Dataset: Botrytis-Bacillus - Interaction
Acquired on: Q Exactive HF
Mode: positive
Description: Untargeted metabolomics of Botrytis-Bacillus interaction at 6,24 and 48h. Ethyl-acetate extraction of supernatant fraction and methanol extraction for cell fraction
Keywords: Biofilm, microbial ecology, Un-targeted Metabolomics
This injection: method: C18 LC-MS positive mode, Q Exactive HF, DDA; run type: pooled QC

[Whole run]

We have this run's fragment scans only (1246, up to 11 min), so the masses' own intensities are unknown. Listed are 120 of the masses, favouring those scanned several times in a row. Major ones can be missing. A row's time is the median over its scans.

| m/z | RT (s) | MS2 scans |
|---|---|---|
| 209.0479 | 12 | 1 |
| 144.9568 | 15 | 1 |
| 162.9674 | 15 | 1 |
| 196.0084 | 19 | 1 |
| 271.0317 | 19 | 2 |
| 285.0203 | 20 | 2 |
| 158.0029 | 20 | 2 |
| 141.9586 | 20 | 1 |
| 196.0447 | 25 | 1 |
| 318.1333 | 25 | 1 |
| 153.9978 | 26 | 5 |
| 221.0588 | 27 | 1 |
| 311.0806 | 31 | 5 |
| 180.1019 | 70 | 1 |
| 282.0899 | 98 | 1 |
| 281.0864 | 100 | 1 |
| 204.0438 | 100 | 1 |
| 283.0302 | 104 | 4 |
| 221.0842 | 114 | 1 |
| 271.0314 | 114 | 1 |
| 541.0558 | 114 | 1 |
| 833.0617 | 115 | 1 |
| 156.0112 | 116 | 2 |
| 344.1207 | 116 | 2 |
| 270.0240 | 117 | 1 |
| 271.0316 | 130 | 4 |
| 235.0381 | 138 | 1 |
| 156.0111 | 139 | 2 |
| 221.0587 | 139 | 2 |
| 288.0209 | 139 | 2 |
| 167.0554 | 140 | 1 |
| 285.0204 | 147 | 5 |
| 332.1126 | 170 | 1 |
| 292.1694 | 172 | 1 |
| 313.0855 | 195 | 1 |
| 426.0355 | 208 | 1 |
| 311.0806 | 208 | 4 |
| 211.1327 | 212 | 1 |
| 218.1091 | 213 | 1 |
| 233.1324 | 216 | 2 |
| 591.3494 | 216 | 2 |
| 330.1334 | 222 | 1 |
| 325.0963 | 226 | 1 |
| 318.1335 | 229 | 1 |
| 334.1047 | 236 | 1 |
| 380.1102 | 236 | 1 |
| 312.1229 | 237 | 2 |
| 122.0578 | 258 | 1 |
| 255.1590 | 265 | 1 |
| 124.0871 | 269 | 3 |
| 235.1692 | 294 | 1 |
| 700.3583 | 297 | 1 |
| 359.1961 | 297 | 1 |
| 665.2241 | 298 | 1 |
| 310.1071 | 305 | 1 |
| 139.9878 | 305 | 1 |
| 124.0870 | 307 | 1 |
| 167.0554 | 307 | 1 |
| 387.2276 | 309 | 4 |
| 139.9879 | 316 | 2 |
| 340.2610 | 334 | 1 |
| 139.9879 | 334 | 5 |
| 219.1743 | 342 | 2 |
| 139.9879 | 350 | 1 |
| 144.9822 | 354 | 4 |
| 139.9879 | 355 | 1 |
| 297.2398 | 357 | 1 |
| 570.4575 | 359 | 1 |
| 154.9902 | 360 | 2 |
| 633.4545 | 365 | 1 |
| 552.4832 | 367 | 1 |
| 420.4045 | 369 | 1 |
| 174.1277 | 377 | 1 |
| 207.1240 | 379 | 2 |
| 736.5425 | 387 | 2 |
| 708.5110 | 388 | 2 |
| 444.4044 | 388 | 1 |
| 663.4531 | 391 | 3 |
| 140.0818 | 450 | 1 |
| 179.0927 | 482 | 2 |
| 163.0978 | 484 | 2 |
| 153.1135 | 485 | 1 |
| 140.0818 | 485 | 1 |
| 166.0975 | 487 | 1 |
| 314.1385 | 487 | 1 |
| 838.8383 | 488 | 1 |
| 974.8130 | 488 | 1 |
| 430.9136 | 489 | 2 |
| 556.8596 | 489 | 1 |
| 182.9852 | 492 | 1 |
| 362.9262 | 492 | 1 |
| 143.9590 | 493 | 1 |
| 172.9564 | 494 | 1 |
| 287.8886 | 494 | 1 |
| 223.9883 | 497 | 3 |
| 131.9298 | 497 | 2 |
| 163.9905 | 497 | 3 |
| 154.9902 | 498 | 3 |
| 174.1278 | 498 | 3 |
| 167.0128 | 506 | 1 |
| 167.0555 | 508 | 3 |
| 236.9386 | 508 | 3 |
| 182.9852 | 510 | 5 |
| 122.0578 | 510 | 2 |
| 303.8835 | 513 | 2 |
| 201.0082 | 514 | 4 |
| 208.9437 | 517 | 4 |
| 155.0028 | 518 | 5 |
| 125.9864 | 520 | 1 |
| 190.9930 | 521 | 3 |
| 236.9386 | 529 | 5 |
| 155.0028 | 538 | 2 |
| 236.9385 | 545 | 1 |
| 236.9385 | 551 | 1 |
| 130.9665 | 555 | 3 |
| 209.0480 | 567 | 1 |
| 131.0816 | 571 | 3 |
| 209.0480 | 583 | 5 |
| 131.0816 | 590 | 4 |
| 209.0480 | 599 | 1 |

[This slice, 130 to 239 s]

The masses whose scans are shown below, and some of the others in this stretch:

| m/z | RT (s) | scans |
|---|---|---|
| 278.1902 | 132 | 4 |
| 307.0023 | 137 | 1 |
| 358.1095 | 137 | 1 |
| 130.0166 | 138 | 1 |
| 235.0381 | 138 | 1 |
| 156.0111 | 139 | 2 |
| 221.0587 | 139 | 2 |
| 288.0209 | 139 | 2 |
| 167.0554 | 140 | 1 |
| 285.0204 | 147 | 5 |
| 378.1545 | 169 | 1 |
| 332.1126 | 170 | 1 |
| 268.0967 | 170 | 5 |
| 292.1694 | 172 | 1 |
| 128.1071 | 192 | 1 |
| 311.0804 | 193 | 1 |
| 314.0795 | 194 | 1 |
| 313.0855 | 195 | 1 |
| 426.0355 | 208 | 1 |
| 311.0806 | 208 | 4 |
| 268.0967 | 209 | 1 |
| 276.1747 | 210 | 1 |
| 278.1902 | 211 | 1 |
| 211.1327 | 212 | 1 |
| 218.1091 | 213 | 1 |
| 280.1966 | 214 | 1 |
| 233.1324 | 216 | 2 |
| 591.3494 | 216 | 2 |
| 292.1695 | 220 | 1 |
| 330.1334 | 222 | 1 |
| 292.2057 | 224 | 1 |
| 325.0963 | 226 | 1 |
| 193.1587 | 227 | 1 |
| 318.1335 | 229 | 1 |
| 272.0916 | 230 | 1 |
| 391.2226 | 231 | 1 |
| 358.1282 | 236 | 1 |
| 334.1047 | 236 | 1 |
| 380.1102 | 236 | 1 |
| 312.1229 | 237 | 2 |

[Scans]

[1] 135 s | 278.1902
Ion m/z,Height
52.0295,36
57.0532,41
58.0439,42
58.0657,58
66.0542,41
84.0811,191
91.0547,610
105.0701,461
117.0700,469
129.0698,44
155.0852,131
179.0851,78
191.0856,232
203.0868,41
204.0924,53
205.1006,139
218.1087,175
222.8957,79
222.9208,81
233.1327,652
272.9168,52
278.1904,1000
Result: The ion is C20H24N+. Likely class: Dibenzocycloheptenes.
Peak formulas, by exact mass: 58.0657 = C3H8N+; 84.0811 = C5H10N+; 91.0547 = C7H7+; 105.0701 = C8H9+; 117.0700 = C9H9+; 129.0698 = C10H9+; 155.0852 = C12H11+; 179.0851 = C14H11+; 191.0856 = C15H11+; 205.1006 = C16H13+; 218.1087 = C17H14+•; 233.1327 = C18H17+; 278.1904 = C20H24N+ (precursor)

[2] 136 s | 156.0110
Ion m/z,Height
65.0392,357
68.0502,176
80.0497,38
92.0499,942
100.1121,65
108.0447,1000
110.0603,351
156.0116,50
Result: The ion is C6H6NO2S+. Likely class: Benzene and substituted derivatives.
Peak formulas, by exact mass: 65.0392 = C5H5+; 68.0502 = C4H6N+; 92.0499 = C6H6N+; 108.0447 = C6H6NO+; 156.0116 = C6H6NO2S+ (precursor)

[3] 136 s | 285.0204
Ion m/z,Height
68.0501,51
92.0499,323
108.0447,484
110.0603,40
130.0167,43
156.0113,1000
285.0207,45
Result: C10H9ClN4O2S, seen as [M+H]+. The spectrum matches Sulfachloropyridazine, Nc1ccc(S(=O)(=O)Nc2ccc(Cl)nn2)cc1 (MSI level 2). (Benzene and substituted derivatives).
Peak formulas, by exact mass: 68.0501 = C4H6N+; 92.0499 = C6H6N+; 108.0447 = C6H6NO+; 110.0603 = C6H8NO+; 130.0167 = C4H5ClN3+; 156.0113 = C6H6NO2S+; 285.0207 = C10H10ClN4O2S+ (precursor)

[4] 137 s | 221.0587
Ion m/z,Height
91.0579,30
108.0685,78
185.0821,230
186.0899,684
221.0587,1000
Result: Likely formula C10H9ClN4 ([M+H]+, ion C10H10ClN4+).
Structure candidates for C10H9ClN4 [M+H]+, most likely first: 4-N-(6-chloropyridazin-3-yl)benzene-1,4-diamine, Nc1ccc(Nc2ccc(Cl)nn2)cc1 29%; 4-N-(5-chloropyrimidin-2-yl)benzene-1,4-diamine, Nc1ccc(Nc2ncc(Cl)cn2)cc1 4%; Nc1ccc(Nc2nccc(Cl)n2)cc1 (in silico) 3%; something else 64%
Peak formulas, by exact mass: 108.0685 = C6H8N2+•; 185.0821 = C10H9N4+; 186.0899 = C10H10N4+•; 221.0587 = C10H10ClN4+ (precursor)

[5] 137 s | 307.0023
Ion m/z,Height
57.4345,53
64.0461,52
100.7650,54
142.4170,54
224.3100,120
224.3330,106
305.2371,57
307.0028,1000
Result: The ion is C10H9ClN4NaO2S+. This ion alone may not settle the call.

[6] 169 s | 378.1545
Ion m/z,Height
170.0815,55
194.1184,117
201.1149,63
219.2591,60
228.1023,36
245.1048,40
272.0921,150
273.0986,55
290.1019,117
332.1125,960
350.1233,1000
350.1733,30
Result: Tentative composition C19H24NO7+.
Peak formulas, by exact mass: 170.0815 = C8H12NO3+; 194.1184 = C11H16NO2+; 272.0921 = C15H14NO4+; 290.1019 = C15H16NO5+; 332.1125 = C17H18NO6+; 350.1233 = C17H20NO7+

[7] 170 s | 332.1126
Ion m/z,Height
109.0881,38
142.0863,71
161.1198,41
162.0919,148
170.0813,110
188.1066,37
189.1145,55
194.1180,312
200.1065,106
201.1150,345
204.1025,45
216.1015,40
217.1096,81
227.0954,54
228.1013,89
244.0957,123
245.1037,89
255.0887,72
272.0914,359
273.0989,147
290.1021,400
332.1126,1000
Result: Tentative composition C17H18NO6+.
Peak formulas, by exact mass: 142.0863 = C7H12NO2+; 161.1198 = C11H15N+•; 162.0919 = C10H12NO+; 170.0813 = C8H12NO3+; 188.1066 = C12H14NO+; 189.1145 = C12H15NO+•; 200.1065 = C13H14NO+; 201.1150 = C13H15NO+•; 204.1025 = C12H14NO2+; 216.1015 = C13H14NO2+; 217.1096 = C13H15NO2+•; 228.1013 = C14H14NO2+; 255.0887 = C15H13NO3+•; 272.0914 = C15H14NO4+; 273.0989 = C15H15NO4+•; 290.1021 = C15H16NO5+; 332.1126 = C17H18NO6+ (precursor)

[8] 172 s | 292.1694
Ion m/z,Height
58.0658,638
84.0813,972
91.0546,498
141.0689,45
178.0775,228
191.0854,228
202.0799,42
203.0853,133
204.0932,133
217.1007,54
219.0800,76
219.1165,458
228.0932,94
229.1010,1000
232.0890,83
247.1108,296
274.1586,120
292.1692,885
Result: Likely formula C20H21NO ([M+H]+, ion C20H22NO+).
Structure candidates for C20H21NO [M+H]+, most likely first: CN(C)CCC=C1c2ccccc2C2OC2c2ccccc21 24%; CN(C)CCC=C1c2ccccc2CC(=O)c2ccccc21 (in silico) 14%; something else 62%
Peak formulas, by exact mass: 58.0658 = C3H8N+; 84.0813 = C5H10N+; 91.0546 = C7H7+; 178.0775 = C14H10+•; 191.0854 = C15H11+; 203.0853 = C16H11+; 204.0932 = C16H12+•; 217.1007 = C17H13+; 219.0800 = C16H11O+; 219.1165 = C17H15+; 229.1010 = C18H13+; 274.1586 = C20H20N+; 292.1692 = C20H22NO+ (precursor)

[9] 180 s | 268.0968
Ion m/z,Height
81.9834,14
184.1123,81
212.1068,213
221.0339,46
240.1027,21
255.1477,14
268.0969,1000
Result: The ion is C16H14NO3+. Likely class: Coumarins and derivatives.
Peak formulas, by exact mass: 184.1123 = C13H14N+; 212.1068 = C14H14NO+; 240.1027 = C15H14NO2+; 268.0969 = C16H14NO3+ (precursor)

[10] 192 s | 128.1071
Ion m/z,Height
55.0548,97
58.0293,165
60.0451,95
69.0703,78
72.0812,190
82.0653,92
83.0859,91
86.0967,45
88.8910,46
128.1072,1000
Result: The ion is C7H14NO+.
Peak formulas, by exact mass: 55.0548 = C4H7+; 58.0293 = C2H4NO+; 60.0451 = C2H6NO+; 69.0703 = C5H9+; 72.0812 = C4H10N+; 82.0653 = C5H8N+; 83.0859 = C6H11+; 86.0967 = C5H12N+; 128.1072 = C7H14NO+ (precursor)

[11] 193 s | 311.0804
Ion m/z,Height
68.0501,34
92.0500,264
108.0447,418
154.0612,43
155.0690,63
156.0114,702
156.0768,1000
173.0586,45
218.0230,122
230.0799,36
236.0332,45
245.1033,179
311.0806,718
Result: Sulfadimethoxine, C12H14N4O4S, [M+H]+, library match (level 2). SMILES COc1cc(NS(=O)(=O)c2ccc(N)cc2)nc(OC)n1 Could also be Sulfadoxine (COc1ncnc(NS(=O)(=O)c2ccc(N)cc2)c1OC).
Peak formulas, by exact mass: 68.0501 = C4H6N+; 92.0500 = C6H6N+; 108.0447 = C6H6NO+; 154.0612 = C6H8N3O2+; 156.0114 = C6H6NO2S+; 156.0768 = C6H10N3O2+; 218.0230 = C6H8N3O4S+; 245.1033 = C12H13N4O2+; 311.0806 = C12H15N4O4S+ (precursor)

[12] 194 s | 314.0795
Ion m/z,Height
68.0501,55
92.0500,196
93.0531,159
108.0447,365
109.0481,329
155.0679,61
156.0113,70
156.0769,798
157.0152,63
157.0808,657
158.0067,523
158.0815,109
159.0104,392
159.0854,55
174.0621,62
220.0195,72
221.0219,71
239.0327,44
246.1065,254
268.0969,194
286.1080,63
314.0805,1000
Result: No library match. Formula: undetermined. By mass alone: 156.0769 C6H10N3O2+, 108.0447 C6H6NO+, 92.0500 C6H6N+.

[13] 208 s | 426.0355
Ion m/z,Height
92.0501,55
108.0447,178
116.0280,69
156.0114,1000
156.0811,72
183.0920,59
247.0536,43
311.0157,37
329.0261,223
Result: Likely formula C15H15N5O4S3 ([M+H]+, ion C15H16N5O4S3+). Likely class: Benzene and substituted derivatives.
Structure candidates for C15H15N5O4S3 [M+H]+, most likely first: Cc1nnc(NS(=O)(=O)c2ccc(NS(=O)(=O)c3ccc(N)cc3)cc2)s1 (in silico) 22%; something else 78%
Peak formulas, by exact mass: 92.0501 = C6H6N+; 108.0447 = C6H6NO+; 116.0280 = C3H6N3S+; 156.0114 = C6H6NO2S+; 156.0811 = C11H10N+; 247.0536 = C12H11N2O2S+

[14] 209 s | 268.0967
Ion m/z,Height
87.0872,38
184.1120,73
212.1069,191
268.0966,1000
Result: The ion is C16H14NO3+.
Peak formulas, by exact mass: 184.1120 = C13H14N+; 212.1069 = C14H14NO+; 268.0966 = C16H14NO3+ (precursor)

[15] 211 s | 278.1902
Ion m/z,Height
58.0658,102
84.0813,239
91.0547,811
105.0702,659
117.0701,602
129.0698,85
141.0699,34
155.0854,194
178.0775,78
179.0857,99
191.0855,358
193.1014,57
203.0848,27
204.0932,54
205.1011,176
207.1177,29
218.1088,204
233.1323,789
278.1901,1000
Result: Putatively Amitriptyline (C20H23N, [M+H]+): CN(C)CCC=C1c2ccccc2CCc2ccccc21.
Peak formulas, by exact mass: 58.0658 = C3H8N+ dimethyliminium; 84.0813 = C5H10N+; 91.0547 = C7H7+ benzyl/tropylium; 105.0702 = C8H9+; 117.0701 = C9H9+; 129.0698 = C10H9+; 141.0699 = C11H9+; 155.0854 = C12H11+; 179.0857 = C14H11+; 191.0855 = C15H11+; 193.1014 = C15H13+; 205.1011 = C16H13+; 207.1177 = C16H15+; 218.1088 = C17H14+•; 233.1323 = C18H17+; 278.1901 = C20H24N+ (precursor)

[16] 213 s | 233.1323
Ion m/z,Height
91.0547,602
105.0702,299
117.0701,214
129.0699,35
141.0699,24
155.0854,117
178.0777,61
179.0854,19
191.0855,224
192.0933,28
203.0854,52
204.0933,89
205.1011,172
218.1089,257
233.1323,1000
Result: The ion is C18H17+.
Peak formulas, by exact mass: 91.0547 = C7H7+; 105.0702 = C8H9+; 117.0701 = C9H9+; 129.0699 = C10H9+; 155.0854 = C12H11+; 178.0777 = C14H10+•; 191.0855 = C15H11+; 203.0854 = C16H11+; 204.0933 = C16H12+•; 205.1011 = C16H13+; 218.1089 = C17H14+•; 233.1323 = C18H17+ (precursor)

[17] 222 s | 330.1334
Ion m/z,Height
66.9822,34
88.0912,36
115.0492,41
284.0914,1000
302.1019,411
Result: Likely formula C18H19NO5 ([M+H]+, ion C18H20NO5+).
Structure candidates for C18H19NO5 [M+H]+, most likely first: ethyl 3-[(3,5-dimethoxybenzoyl)amino]benzoate, CCOC(=O)c1cccc(NC(=O)c2cc(OC)cc(OC)c2)c1 12%; something else 88%
Peak formulas, by exact mass: 284.0914 = C16H14NO4+; 302.1019 = C16H16NO5+

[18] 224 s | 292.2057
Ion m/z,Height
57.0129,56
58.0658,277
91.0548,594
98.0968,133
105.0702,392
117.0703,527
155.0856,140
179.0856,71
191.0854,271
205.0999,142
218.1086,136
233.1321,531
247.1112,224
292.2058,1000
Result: Likely formula C21H25N ([M+H]+, ion C21H26N+).
Structure candidates, most likely first: CCN(C)CCC=C1c2ccccc2CCc2ccccc21 as [M+H]+ 44%; CC(C)NCCC=C1c2ccccc2CCc2ccccc21 as [M+H]+ 17%; C[N+](C)(C)CCC=C1c2ccccc2CCc2ccccc21 as [M]+ 6%; something else 33%
Peak formulas, by exact mass: 58.0658 = C3H8N+; 91.0548 = C7H7+; 98.0968 = C6H12N+; 105.0702 = C8H9+; 117.0703 = C9H9+; 155.0856 = C12H11+; 179.0856 = C14H11+; 191.0854 = C15H11+; 218.1086 = C17H14+•; 233.1321 = C18H17+; 292.2058 = C21H26N+ (precursor)

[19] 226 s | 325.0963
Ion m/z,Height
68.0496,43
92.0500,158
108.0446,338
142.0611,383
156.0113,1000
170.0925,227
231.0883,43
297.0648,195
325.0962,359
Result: Likely formula C13H16N4O4S ([M+H]+, ion C13H17N4O4S+). Likely class: Benzene and substituted derivatives.
Structure candidates for C13H16N4O4S [M+H]+, most likely first: CCOc1nc(NS(=O)(=O)c2ccc(N)cc2)cc(OC)n1 (in silico) 9%; CCOc1cc(NS(=O)(=O)c2ccc(N)cc2)nc(OC)n1 (in silico) 5%; CCOc1cc(OC)nc(NS(=O)(=O)c2ccc(N)cc2)n1 (in silico) 3%; something else 83%
Peak formulas, by exact mass: 68.0496 = C4H6N+; 92.0500 = C6H6N+; 108.0446 = C6H6NO+; 142.0611 = C5H8N3O2+; 156.0113 = C6H6NO2S+; 170.0925 = C7H12N3O2+; 231.0883 = C11H11N4O2+; 297.0648 = C11H13N4O4S+; 325.0962 = C13H17N4O4S+ (precursor)

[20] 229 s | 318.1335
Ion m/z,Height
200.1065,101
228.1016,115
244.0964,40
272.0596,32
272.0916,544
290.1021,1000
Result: Likely formula C17H19NO5 ([M+H]+, ion C17H20NO5+).
Peak formulas, by exact mass: 200.1065 = C13H14NO+; 228.1016 = C14H14NO2+; 272.0916 = C15H14NO4+; 290.1021 = C15H16NO5+

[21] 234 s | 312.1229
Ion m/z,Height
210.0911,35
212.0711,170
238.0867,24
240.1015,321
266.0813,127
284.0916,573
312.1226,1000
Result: The ion is C18H18NO4+.
Peak formulas, by exact mass: 210.0911 = C14H12NO+; 212.0711 = C13H10NO2+; 238.0867 = C15H12NO2+; 240.1015 = C15H14NO2+; 266.0813 = C16H12NO3+; 284.0916 = C16H14NO4+; 312.1226 = C18H18NO4+ (precursor)

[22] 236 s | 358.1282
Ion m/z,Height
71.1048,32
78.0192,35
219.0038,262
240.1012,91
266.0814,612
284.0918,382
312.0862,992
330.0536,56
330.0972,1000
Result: Likely formula C19H19NO6 ([M+H]+, ion C19H20NO6+).
Structure candidates for C19H19NO6 [M+H]+, most likely first: CCOC(=O)c1cn2c(cc1=O)-c1cc3c(cc1CC2)OCC(O)CO3 10%; something else 90%
Peak formulas, by exact mass: 240.1012 = C15H14NO2+; 266.0814 = C16H12NO3+; 284.0918 = C16H14NO4+; 312.0862 = C17H14NO5+; 330.0972 = C17H16NO6+

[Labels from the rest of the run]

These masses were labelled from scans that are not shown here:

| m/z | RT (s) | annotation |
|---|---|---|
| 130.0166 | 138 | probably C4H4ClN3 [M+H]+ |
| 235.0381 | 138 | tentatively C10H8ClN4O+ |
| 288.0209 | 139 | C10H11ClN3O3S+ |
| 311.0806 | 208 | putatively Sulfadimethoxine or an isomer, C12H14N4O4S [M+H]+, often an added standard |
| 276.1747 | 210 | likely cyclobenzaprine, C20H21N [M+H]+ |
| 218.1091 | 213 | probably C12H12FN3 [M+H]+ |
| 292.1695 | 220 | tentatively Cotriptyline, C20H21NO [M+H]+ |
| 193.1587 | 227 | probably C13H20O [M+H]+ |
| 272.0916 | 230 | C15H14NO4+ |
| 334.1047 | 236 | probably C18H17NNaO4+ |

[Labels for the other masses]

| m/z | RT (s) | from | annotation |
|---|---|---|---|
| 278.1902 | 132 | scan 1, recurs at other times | C20H24N+ (perhaps background, or a peak's tail) |
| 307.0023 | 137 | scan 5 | probably C10H9ClN4NaO2S+ |
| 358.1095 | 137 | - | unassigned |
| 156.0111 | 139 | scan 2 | C6H6NO2S+ |
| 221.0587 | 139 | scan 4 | probably C10H9ClN4 [M+H]+ |
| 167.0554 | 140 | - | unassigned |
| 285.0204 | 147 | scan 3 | putatively Sulfachloropyridazine, C10H9ClN4O2S [M+H]+, often an added standard |
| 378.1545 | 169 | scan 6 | tentatively C19H24NO7+ |
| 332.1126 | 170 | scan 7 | tentatively C17H18NO6+ |
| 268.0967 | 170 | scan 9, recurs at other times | C16H14NO3+ (perhaps background, or a peak's tail) |
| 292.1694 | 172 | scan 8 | probably C20H21NO [M+H]+ |
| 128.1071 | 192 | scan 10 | C7H14NO+ |
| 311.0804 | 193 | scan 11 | putatively Sulfadimethoxine or an isomer, C12H14N4O4S [M+H]+, often an added standard |
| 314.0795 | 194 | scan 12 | unassigned |
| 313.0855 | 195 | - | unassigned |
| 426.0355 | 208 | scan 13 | probably C15H15N5O4S3 [M+H]+ |
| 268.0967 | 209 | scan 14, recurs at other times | C16H14NO3+ (perhaps background, or a peak's tail) |
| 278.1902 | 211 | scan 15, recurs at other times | putatively Amitriptyline, C20H23N [M+H]+ (perhaps background, or a peak's tail) |
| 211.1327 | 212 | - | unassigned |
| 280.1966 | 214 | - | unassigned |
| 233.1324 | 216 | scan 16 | C18H17+ |
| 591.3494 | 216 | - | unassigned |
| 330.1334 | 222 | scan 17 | probably C18H19NO5 [M+H]+ |
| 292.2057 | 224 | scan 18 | probably C21H25N [M+H]+ |
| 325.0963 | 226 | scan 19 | probably C13H16N4O4S [M+H]+ |
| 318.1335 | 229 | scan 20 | probably C17H19NO5 [M+H]+ |
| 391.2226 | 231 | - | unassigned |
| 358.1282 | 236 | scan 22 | probably C19H19NO6 [M+H]+ |
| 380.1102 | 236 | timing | probably [M+Na]+ of the molecule that gives 358.1282 (C19H19NO6) |
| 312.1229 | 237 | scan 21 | C18H18NO4+ |

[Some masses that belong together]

- At 236 s, 2 masses probably come from one molecule, C19H19NO6: 358.1282 [M+H]+ and 380.1102 [M+Na]+.